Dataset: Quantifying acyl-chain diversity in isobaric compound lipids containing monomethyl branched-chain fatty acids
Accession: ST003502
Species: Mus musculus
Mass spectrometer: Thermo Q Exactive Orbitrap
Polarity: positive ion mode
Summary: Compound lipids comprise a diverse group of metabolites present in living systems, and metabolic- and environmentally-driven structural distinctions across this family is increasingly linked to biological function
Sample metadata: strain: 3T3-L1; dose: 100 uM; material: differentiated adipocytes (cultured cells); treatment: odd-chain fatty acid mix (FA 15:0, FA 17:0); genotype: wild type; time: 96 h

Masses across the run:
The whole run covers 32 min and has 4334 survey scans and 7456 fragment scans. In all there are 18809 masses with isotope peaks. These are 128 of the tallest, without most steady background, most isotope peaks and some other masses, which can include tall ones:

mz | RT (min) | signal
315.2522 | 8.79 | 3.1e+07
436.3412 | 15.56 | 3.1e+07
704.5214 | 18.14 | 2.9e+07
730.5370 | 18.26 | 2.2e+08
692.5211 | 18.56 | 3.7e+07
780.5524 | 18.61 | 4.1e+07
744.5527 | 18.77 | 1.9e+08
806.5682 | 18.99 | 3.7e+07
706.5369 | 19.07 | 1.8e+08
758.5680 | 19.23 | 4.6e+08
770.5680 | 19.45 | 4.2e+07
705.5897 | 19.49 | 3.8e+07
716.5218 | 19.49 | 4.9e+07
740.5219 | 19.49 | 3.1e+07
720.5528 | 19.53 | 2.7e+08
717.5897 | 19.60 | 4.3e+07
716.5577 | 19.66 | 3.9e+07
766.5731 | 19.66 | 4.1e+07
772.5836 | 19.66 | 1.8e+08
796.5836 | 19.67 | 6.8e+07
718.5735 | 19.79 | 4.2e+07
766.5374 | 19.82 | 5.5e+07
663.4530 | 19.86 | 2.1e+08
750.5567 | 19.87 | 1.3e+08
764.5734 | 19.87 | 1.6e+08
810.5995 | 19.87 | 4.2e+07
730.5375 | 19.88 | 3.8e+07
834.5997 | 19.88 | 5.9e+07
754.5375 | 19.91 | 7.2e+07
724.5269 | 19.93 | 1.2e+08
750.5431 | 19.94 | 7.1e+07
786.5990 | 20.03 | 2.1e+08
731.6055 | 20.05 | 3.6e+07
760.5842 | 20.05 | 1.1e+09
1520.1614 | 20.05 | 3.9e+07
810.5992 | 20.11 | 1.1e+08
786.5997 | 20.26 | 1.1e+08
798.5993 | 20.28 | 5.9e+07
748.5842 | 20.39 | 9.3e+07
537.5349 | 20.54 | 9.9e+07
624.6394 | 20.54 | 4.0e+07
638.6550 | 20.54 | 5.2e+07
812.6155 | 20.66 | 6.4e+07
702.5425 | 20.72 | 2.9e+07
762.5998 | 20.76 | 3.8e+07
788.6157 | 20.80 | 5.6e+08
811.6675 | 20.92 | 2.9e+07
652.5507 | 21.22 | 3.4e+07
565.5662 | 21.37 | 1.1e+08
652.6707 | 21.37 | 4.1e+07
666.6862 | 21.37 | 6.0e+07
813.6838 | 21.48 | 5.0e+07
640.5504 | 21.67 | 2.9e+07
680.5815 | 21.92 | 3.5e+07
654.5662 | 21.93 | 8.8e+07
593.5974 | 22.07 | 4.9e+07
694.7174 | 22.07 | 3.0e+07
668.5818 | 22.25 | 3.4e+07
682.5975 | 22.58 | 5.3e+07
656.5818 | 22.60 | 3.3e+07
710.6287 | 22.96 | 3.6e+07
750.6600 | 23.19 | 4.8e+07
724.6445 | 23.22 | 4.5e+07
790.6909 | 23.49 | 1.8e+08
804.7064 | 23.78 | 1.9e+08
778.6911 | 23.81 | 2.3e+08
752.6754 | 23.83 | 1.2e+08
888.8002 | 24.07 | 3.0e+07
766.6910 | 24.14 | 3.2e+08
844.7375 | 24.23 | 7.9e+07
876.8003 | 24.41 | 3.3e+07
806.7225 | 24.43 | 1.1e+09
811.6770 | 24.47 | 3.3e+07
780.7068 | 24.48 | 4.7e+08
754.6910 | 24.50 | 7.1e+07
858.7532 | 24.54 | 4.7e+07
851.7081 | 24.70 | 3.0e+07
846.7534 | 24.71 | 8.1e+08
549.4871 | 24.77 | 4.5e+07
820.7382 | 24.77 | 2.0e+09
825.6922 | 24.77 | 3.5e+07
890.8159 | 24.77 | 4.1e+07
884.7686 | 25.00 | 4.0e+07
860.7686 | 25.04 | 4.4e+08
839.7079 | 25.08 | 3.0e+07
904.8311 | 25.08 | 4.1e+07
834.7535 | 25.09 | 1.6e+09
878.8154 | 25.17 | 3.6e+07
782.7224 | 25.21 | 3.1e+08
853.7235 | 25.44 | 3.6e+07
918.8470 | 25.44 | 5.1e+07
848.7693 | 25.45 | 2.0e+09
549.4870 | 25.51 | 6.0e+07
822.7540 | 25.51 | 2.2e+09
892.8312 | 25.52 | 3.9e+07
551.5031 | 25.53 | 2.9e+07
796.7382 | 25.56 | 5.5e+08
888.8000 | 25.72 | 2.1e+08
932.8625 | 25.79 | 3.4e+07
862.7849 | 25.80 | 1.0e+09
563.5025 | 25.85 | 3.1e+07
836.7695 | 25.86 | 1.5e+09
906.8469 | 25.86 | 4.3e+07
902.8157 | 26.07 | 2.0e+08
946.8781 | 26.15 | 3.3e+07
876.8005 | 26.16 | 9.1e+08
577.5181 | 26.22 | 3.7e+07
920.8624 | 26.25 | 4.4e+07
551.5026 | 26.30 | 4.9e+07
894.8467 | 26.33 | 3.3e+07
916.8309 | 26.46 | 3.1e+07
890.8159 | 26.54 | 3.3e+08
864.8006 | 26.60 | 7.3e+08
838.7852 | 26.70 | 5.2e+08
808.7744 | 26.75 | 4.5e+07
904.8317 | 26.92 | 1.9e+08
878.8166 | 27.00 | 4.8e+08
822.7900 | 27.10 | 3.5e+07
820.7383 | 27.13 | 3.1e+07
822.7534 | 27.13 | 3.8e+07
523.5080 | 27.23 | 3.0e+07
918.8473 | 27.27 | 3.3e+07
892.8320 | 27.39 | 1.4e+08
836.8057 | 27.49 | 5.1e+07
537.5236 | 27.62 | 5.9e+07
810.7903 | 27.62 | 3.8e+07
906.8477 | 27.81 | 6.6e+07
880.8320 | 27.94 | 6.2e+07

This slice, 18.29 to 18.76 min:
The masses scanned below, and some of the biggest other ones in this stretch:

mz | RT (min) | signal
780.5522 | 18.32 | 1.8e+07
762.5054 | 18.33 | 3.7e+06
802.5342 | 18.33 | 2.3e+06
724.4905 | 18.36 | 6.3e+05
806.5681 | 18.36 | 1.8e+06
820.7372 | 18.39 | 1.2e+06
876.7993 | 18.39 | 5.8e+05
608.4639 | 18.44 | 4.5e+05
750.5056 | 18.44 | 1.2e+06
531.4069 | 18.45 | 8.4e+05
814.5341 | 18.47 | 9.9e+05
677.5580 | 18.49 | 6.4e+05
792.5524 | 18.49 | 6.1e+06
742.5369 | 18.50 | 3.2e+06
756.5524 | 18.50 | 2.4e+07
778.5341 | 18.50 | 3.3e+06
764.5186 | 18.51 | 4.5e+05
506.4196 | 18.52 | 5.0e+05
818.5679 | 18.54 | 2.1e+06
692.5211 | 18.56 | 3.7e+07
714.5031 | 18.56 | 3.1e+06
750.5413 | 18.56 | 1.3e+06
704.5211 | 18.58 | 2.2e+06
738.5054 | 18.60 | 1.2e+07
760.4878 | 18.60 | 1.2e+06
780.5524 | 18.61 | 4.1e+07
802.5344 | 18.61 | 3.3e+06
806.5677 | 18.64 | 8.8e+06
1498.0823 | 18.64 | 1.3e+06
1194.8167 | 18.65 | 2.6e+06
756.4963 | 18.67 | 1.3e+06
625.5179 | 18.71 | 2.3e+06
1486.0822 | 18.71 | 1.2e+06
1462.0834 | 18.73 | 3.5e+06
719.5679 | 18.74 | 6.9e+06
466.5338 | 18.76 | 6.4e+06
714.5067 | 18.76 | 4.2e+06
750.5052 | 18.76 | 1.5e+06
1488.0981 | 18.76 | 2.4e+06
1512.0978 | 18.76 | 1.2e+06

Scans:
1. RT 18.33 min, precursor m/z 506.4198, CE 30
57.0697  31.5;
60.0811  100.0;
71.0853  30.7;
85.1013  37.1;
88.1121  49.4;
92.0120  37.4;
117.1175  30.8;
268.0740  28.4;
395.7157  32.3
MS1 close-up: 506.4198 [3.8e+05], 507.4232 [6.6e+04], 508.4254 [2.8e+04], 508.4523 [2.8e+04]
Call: Composition C31H56NO4+; not identified further. This scan alone may not settle the call. (p = 0.94).
Peak assignments: 57.0697 = C4H9+; 71.0853 = C5H11+; 85.1013 = C6H13+

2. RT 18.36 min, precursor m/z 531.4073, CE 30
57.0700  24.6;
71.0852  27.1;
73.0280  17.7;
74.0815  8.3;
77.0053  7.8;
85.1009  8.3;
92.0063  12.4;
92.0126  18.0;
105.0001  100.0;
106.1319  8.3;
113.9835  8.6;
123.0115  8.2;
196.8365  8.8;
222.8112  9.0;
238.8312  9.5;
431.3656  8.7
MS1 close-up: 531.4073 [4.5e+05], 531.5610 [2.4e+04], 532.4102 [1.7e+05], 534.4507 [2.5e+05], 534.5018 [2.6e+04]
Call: Best ion formula, uncertain: C30H59O5S+. (p = 0.66).
Chance of each structure for C30H58O5S [M+H]+: Didodecyl 3,3'-sulphinylbispropionate, CCCCCCCCCCCCOC(=O)CC[S+]([O-])CCC(=O)OCCCCCCCCCCCC 28%; CCCCCCCCCCCCOC(=O)CCSCCC(=O)OCCCCCCCCCCCCO (in silico) 3%; something else 69%
Peak assignments: 57.0700 = C4H9+; 71.0852 = C5H11+; 73.0280 = C3H5O2+; 77.0053 = C2H5OS+; 85.1009 = C6H13+; 105.0001 = C3H5O2S+; 123.0115 = C3H7O3S+

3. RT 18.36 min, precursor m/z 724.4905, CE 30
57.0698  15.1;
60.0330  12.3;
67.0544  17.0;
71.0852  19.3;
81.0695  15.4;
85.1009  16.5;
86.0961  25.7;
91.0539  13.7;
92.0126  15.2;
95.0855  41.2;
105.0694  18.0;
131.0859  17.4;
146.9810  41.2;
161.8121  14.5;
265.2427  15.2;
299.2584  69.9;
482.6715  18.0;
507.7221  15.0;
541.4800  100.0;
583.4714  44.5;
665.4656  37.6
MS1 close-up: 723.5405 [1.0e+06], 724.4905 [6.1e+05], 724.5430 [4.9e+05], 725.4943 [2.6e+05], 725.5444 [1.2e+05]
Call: Neutral losses: C2H8NO4P to 583.4714. Small ions: 105.0694 C8H9+, 95.0855 C7H11+, 91.0539 C7H7+, 86.0961 C5H12N+, 85.1009 C6H13+, 81.0695 C6H9+, 71.0852 C5H11+, 67.0544 C5H7+, 57.0698 C4H9+. Often a marker: 86.0961 (leucine or isoleucine immonium); isomers are possible. No confident formula. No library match.

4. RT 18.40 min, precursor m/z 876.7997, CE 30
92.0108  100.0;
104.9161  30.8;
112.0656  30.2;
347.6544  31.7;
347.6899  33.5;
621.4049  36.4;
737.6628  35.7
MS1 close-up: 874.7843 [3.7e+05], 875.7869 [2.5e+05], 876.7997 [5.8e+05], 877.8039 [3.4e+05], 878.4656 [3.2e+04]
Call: Best ion formula, uncertain: C55H106NO6+.

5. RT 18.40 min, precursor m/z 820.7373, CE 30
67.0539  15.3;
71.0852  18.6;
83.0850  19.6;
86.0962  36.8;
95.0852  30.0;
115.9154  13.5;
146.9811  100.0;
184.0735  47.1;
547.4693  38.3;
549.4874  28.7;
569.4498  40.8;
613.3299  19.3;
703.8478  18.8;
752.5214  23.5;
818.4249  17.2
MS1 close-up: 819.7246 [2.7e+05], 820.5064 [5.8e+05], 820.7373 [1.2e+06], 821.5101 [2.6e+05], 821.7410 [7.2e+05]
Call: Formula only (level 4): ion C51H98NO6+; adduct uncertain.
Peak assignments: 67.0539 = C5H7+; 71.0852 = C5H11+; 83.0850 = C6H11+; 86.0962 = C5H12N+; 95.0852 = C7H11+; 547.4693 = C35H63O4+; 549.4874 = C35H65O4+

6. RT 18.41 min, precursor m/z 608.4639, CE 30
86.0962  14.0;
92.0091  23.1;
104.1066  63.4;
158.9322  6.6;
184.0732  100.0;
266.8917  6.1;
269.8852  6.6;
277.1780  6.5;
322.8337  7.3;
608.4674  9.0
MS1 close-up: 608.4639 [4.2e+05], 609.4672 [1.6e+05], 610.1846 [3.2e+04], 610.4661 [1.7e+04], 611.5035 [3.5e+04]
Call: LPC 24:0, C32H66NO7P, [M+H]+; lysophosphatidylcholine by its class-specific fragments. Branching and the place of the chain on the backbone are not determined.
Peak assignments: 86.0962 = C5H12N+; 104.1066 = C5H14NO+; 184.0732 = C5H15NO4P+; 608.4674 = C32H67NO7P+ precursor

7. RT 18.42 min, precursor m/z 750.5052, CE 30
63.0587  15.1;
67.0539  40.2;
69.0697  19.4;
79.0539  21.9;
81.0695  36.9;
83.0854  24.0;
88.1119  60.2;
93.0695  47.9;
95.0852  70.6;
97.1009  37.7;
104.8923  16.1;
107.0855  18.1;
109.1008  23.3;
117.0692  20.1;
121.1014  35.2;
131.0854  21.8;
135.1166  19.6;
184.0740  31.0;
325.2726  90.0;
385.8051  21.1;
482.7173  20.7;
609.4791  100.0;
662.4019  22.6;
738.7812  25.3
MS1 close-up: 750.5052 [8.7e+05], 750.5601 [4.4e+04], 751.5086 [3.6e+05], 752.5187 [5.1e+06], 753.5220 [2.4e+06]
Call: Composition C42H73NO8P+; not identified further. (p = 1.00). Class: Glycerophospholipids.
Peak assignments: 67.0539 = C5H7+; 69.0697 = C5H9+; 79.0539 = C6H7+; 81.0695 = C6H9+; 83.0854 = C6H11+; 88.1119 = C5H14N+; 93.0695 = C7H9+; 95.0852 = C7H11+; 97.1009 = C7H13+; 107.0855 = C8H11+; 109.1008 = C8H13+; 117.0692 = C9H9+; 121.1014 = C9H13+; 131.0854 = C10H11+; 135.1166 = C10H15+; 325.2726 = C20H37O3+

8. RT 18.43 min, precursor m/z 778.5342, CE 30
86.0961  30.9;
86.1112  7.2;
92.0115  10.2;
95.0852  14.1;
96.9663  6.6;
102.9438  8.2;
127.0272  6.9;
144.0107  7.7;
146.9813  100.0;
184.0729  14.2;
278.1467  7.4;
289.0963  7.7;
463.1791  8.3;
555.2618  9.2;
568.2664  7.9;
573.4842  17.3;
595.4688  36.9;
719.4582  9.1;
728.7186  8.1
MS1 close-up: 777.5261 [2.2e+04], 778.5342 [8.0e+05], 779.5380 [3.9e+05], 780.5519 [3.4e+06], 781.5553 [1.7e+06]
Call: Ion C42H78NNaO8P+, likely [M+Na]+ of C42H78NO8P; structure open. (p = 0.84).
Peak assignments: 86.0961 = C5H12N+; 95.0852 = C7H11+; 146.9813 = C2H5NaO4P+; 289.0963 = C14H19NaO3P+; 573.4842 = C35H66NaO4+; 719.4582 = C39H69NaO8P+

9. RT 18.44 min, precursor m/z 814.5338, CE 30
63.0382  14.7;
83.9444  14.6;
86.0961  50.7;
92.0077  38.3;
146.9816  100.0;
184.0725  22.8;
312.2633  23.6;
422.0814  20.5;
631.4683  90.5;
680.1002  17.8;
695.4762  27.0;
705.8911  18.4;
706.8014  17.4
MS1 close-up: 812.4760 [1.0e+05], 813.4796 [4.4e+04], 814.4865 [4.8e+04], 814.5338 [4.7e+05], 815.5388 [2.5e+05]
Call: Best ion formula, uncertain: C45H78NNaO8P+.
Peak assignments: 86.0961 = C5H12N+; 146.9816 = C2H5NaO4P+

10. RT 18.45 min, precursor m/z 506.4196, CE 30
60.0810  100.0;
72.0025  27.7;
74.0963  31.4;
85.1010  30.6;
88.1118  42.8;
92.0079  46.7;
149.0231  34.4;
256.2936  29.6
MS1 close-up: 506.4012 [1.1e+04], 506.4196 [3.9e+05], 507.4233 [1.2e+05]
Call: Best ion formula, uncertain: C31H56NO4+. This scan alone may not settle the call. (p = 0.72).
Peak assignments: 85.1010 = C6H13+; 149.0231 = C8H5O3+

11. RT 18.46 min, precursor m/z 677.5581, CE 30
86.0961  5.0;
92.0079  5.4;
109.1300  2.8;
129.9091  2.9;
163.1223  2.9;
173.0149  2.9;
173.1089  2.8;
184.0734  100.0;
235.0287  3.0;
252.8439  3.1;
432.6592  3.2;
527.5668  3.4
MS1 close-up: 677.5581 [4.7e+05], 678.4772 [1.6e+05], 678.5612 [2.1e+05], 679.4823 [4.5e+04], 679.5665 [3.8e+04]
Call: Lipid: SM 32:0;O2 (C37H77N2O6P, [M+H]+). Only the total of carbons and double bonds is known.
Peak assignments: 86.0961 = C5H12N+; 184.0734 = C5H15NO4P+

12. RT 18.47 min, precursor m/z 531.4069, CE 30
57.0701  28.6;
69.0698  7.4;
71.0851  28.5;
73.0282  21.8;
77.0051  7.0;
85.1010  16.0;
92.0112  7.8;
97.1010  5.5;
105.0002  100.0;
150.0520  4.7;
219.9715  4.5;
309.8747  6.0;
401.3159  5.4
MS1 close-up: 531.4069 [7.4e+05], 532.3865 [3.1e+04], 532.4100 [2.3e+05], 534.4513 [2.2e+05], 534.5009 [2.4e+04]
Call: Likely CCCCCCCCCCCCOC(=O)CCSCCC(=O)OCCCCCCC(O)CCCCC or a close isomer (C30H58O5S, [M+H]+). (p = 0.85).
Peak assignments: 57.0701 = C4H9+; 69.0698 = C5H9+; 71.0851 = C5H11+; 73.0282 = C3H5O2+; 77.0051 = C2H5OS+; 85.1010 = C6H13+; 97.1010 = C7H13+; 105.0002 = C3H5O2S+

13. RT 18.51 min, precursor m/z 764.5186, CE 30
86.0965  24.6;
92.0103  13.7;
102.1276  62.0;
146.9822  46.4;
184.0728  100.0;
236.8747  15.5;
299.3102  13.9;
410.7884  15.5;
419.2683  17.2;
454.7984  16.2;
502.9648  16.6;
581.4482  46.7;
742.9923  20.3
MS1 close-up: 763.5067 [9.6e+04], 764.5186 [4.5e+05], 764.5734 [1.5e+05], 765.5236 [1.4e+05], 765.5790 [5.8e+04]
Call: Best ion formula, uncertain: C41H76NNaO8P+. (p = 0.77). Class: Glycerophospholipids.
Peak assignments: 86.0965 = C5H12N+; 92.0103 = C3H3NNaO+; 102.1276 = C6H16N+; 146.9822 = C2H5NaO4P+; 419.2683 = C23H41NaO3P+

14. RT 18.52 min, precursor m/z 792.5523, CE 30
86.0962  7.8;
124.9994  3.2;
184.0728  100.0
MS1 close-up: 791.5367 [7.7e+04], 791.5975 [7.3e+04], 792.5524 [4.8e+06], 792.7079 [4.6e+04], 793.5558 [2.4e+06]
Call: Best ion formula, uncertain: C45H79NO8P+.
Peak assignments: 86.0962 = C5H12N+; 184.0728 = C5H15NO4P+

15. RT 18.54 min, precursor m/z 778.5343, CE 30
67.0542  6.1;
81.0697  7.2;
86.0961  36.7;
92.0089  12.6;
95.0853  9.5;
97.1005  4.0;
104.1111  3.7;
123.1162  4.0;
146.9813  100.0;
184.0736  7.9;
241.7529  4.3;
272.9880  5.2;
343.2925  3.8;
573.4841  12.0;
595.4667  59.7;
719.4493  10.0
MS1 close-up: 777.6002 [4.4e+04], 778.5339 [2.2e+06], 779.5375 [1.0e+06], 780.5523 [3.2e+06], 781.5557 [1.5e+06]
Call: Ion C42H78NNaO8P+, likely [M+Na]+ of C42H78NO8P; structure open. (p = 0.92). Class: Glycerophospholipids.
Peak assignments: 67.0542 = C5H7+; 81.0697 = C6H9+; 86.0961 = C5H12N+; 95.0853 = C7H11+; 97.1005 = C7H13+; 146.9813 = C2H5NaO4P+; 573.4841 = C35H66NaO4+

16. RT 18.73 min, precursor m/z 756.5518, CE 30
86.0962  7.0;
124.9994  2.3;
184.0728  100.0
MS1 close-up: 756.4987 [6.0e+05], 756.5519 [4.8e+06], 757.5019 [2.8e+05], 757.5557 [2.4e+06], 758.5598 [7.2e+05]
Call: This mass peaks at the same time as that of scan 8, and together they fit one molecule, C42H78NO8P, as [M+Na]+ there and [M+H]+ here. Level 3: PC 34:3 | C42H78NO8P | [M+H]+.
Peak assignments: 86.0962 = C5H12N+; 184.0728 = C5H15NO4P+

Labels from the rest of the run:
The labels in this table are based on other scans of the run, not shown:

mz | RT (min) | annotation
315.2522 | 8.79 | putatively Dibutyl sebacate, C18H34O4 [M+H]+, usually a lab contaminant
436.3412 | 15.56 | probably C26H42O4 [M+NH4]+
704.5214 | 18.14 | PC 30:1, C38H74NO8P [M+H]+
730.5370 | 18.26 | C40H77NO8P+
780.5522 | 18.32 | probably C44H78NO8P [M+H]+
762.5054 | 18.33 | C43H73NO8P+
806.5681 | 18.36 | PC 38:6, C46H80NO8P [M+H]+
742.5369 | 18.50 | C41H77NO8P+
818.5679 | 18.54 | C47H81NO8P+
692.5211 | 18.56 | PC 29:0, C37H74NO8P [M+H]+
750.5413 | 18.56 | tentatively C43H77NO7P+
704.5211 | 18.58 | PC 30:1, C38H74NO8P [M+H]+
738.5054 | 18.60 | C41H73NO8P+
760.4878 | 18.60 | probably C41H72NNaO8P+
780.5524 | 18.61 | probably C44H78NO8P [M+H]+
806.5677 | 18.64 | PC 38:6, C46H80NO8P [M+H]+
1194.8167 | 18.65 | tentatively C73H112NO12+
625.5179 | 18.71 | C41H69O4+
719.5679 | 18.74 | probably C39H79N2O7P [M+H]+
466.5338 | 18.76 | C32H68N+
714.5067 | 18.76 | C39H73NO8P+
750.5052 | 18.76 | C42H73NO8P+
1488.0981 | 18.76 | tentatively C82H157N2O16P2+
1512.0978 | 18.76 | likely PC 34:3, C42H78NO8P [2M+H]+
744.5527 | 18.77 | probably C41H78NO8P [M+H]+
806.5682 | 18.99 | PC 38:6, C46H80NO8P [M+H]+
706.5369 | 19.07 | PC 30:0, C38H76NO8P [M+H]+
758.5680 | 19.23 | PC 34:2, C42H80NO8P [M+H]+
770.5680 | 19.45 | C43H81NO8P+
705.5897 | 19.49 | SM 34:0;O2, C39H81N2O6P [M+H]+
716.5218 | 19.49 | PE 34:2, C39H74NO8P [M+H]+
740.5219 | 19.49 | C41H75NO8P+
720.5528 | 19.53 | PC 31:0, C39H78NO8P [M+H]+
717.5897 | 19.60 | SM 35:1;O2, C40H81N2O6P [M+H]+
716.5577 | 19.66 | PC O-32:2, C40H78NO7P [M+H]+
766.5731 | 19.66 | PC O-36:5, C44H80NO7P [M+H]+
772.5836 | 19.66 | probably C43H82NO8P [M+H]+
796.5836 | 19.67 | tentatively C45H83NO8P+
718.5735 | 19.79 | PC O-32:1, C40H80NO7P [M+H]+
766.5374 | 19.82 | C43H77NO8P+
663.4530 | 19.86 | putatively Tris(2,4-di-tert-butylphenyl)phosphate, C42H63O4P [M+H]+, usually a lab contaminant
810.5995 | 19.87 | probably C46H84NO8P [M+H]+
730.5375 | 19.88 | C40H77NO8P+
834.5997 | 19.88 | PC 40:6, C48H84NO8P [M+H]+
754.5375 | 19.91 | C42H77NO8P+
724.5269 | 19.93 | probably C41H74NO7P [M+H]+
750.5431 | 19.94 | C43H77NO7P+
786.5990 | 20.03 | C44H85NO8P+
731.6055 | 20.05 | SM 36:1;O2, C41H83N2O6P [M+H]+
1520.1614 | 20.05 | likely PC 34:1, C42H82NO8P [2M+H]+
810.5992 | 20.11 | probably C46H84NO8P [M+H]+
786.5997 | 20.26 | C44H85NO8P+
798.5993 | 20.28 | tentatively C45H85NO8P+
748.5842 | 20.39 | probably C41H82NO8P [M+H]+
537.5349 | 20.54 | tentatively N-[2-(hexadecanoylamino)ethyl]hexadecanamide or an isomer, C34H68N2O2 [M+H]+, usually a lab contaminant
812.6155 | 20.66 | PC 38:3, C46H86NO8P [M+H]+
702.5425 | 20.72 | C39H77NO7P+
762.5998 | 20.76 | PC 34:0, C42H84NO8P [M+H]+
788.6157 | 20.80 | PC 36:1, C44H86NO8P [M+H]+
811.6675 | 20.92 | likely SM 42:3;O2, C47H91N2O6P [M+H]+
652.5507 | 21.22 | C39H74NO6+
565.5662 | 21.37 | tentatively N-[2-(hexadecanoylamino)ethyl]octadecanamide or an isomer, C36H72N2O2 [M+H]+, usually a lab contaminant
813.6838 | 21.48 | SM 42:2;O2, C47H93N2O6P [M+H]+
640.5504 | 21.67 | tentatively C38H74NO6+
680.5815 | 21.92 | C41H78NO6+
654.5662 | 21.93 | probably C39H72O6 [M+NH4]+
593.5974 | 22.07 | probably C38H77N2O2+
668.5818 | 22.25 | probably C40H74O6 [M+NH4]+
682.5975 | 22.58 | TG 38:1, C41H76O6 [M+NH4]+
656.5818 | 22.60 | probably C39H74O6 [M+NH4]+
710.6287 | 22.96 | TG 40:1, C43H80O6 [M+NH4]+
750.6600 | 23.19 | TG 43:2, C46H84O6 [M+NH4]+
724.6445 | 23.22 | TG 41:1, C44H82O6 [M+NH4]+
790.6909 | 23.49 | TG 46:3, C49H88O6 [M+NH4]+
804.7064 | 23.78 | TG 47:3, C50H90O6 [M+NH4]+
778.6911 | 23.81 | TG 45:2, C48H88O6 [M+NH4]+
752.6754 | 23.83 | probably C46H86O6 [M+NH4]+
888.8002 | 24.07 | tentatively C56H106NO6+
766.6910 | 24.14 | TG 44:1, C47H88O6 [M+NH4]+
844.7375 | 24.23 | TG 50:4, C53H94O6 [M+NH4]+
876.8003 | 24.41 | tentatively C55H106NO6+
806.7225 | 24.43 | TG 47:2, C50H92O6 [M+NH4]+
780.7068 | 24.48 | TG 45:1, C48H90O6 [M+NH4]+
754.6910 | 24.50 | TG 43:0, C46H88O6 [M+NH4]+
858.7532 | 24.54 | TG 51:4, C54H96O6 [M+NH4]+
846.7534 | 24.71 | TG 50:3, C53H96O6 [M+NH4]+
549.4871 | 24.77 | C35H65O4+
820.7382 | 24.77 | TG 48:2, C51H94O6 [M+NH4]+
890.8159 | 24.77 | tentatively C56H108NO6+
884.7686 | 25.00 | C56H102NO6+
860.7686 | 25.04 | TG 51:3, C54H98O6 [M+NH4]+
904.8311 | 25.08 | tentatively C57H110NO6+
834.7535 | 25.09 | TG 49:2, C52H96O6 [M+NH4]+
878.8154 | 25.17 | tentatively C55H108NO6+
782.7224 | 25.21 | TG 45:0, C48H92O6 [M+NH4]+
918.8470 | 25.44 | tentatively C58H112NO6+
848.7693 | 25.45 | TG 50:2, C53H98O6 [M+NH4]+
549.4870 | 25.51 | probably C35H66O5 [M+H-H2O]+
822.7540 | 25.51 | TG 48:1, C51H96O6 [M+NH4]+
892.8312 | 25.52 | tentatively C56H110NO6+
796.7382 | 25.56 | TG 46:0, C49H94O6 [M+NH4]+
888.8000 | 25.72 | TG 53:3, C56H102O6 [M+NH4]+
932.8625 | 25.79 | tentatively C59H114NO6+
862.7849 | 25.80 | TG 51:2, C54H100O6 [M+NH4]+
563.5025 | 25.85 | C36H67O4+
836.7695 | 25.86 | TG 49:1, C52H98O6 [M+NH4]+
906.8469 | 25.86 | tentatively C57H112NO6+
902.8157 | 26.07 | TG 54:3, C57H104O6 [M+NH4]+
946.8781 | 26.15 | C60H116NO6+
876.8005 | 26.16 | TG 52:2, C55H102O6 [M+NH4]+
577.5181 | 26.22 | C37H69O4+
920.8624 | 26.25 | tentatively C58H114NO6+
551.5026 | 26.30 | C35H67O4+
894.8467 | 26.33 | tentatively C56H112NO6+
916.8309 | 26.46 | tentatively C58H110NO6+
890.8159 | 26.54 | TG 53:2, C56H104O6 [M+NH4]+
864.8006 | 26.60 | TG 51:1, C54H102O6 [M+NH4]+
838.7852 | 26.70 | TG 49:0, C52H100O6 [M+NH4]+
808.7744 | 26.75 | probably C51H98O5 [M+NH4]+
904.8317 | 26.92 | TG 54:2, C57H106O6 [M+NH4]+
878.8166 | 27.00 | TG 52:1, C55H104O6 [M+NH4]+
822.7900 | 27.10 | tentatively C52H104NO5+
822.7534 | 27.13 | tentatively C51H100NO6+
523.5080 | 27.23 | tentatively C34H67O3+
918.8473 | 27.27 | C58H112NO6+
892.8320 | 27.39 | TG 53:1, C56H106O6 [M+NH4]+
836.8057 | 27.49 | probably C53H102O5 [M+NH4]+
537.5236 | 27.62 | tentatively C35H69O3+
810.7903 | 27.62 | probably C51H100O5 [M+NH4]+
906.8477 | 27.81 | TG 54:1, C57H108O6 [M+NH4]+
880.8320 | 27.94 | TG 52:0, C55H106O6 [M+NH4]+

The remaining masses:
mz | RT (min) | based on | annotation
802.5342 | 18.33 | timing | probably [M+Na]+ of the molecule that gives 780.5522 (C44H78NO8P)
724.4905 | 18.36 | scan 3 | not assigned
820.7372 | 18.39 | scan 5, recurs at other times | C51H98NO6+ (perhaps background, or a peak's tail)
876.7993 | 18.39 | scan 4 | tentatively C55H106NO6+
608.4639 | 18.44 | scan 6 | LPC 24:0, C32H66NO7P [M+H]+
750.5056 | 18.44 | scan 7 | C42H73NO8P+
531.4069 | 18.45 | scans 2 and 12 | likely CCCCCCCCCCCCOC(=O)CCSCCC(=O)OCCCCCCC(O)CCCCC or an isomer, C30H58O5S [M+H]+, usually a lab contaminant
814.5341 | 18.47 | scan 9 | tentatively C45H78NNaO8P+
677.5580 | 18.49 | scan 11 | SM 32:0;O2, C37H77N2O6P [M+H]+
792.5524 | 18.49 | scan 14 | tentatively C45H79NO8P+
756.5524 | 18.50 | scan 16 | PC 34:3, C42H78NO8P [M+H]+
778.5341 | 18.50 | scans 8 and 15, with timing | probably [M+Na]+ of the molecule that gives 756.5524 (PC 34:3)
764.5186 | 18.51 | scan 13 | tentatively C41H76NNaO8P+
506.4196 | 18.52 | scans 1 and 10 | probably C31H56NO4+
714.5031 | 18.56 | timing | probably [M+Na]+ of the molecule that gives 692.5211 (PC 29:0)
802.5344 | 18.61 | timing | probably [M+Na]+ of the molecule that gives 780.5524 (C44H78NO8P)
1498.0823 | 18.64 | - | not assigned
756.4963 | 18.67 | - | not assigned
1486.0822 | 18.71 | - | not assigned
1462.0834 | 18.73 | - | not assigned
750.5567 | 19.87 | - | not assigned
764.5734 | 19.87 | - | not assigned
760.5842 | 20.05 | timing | probably [M+H]+ of the molecule that gives 1520.1614 (likely PC 34:1)
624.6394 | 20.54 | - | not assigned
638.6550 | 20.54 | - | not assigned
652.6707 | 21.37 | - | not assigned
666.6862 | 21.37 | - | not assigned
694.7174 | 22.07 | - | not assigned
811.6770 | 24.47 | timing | probably [M+Na]+ of the molecule that gives 806.7225 (TG 47:2)
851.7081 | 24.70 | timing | probably [M+Na]+ of the molecule that gives 846.7534 (TG 50:3)
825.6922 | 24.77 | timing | probably [M+Na]+ of the molecule that gives 820.7382 (TG 48:2)
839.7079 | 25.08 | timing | probably [M+Na]+ of the molecule that gives 834.7535 (TG 49:2)
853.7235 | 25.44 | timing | probably [M+Na]+ of the molecule that gives 848.7693 (TG 50:2)
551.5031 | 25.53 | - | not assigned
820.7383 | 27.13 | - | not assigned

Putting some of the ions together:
- At 18.32 min, 2 masses probably come from one molecule, C44H78NO8P: 780.5522 [M+H]+ and 802.5342 [M+Na]+.
- At 18.50 min, 2 masses probably come from one molecule, PC 34:3 (C42H78NO8P): 756.5524 [M+H]+ and 778.5341 [M+Na]+.
- At 18.56 min, 2 masses probably come from one molecule, PC 29:0 (C37H74NO8P): 692.5211 [M+H]+ and 714.5031 [M+Na]+.
- At 18.61 min, 2 masses probably come from one molecule, C44H78NO8P: 780.5524 [M+H]+ and 802.5344 [M+Na]+.
- At 20.05 min, 2 masses probably come from one molecule, likely PC 34:1 (C42H82NO8P): 1520.1614 [2M+H]+ and 760.5842 [M+H]+.
- At 24.43 min, 2 masses probably come from one molecule, TG 47:2 (C50H92O6): 806.7225 [M+NH4]+ and 811.6770 [M+Na]+.
- At 24.71 min, 2 masses probably come from one molecule, TG 50:3 (C53H96O6): 846.7534 [M+NH4]+ and 851.7081 [M+Na]+.
- At 24.77 min, 2 masses probably come from one molecule, TG 48:2 (C51H94O6): 820.7382 [M+NH4]+ and 825.6922 [M+Na]+.
- At 25.09 min, 2 masses probably come from one molecule, TG 49:2 (C52H96O6): 834.7535 [M+NH4]+ and 839.7079 [M+Na]+.
- At 25.45 min, 2 masses probably come from one molecule, TG 50:2 (C53H98O6): 848.7693 [M+NH4]+ and 853.7235 [M+Na]+.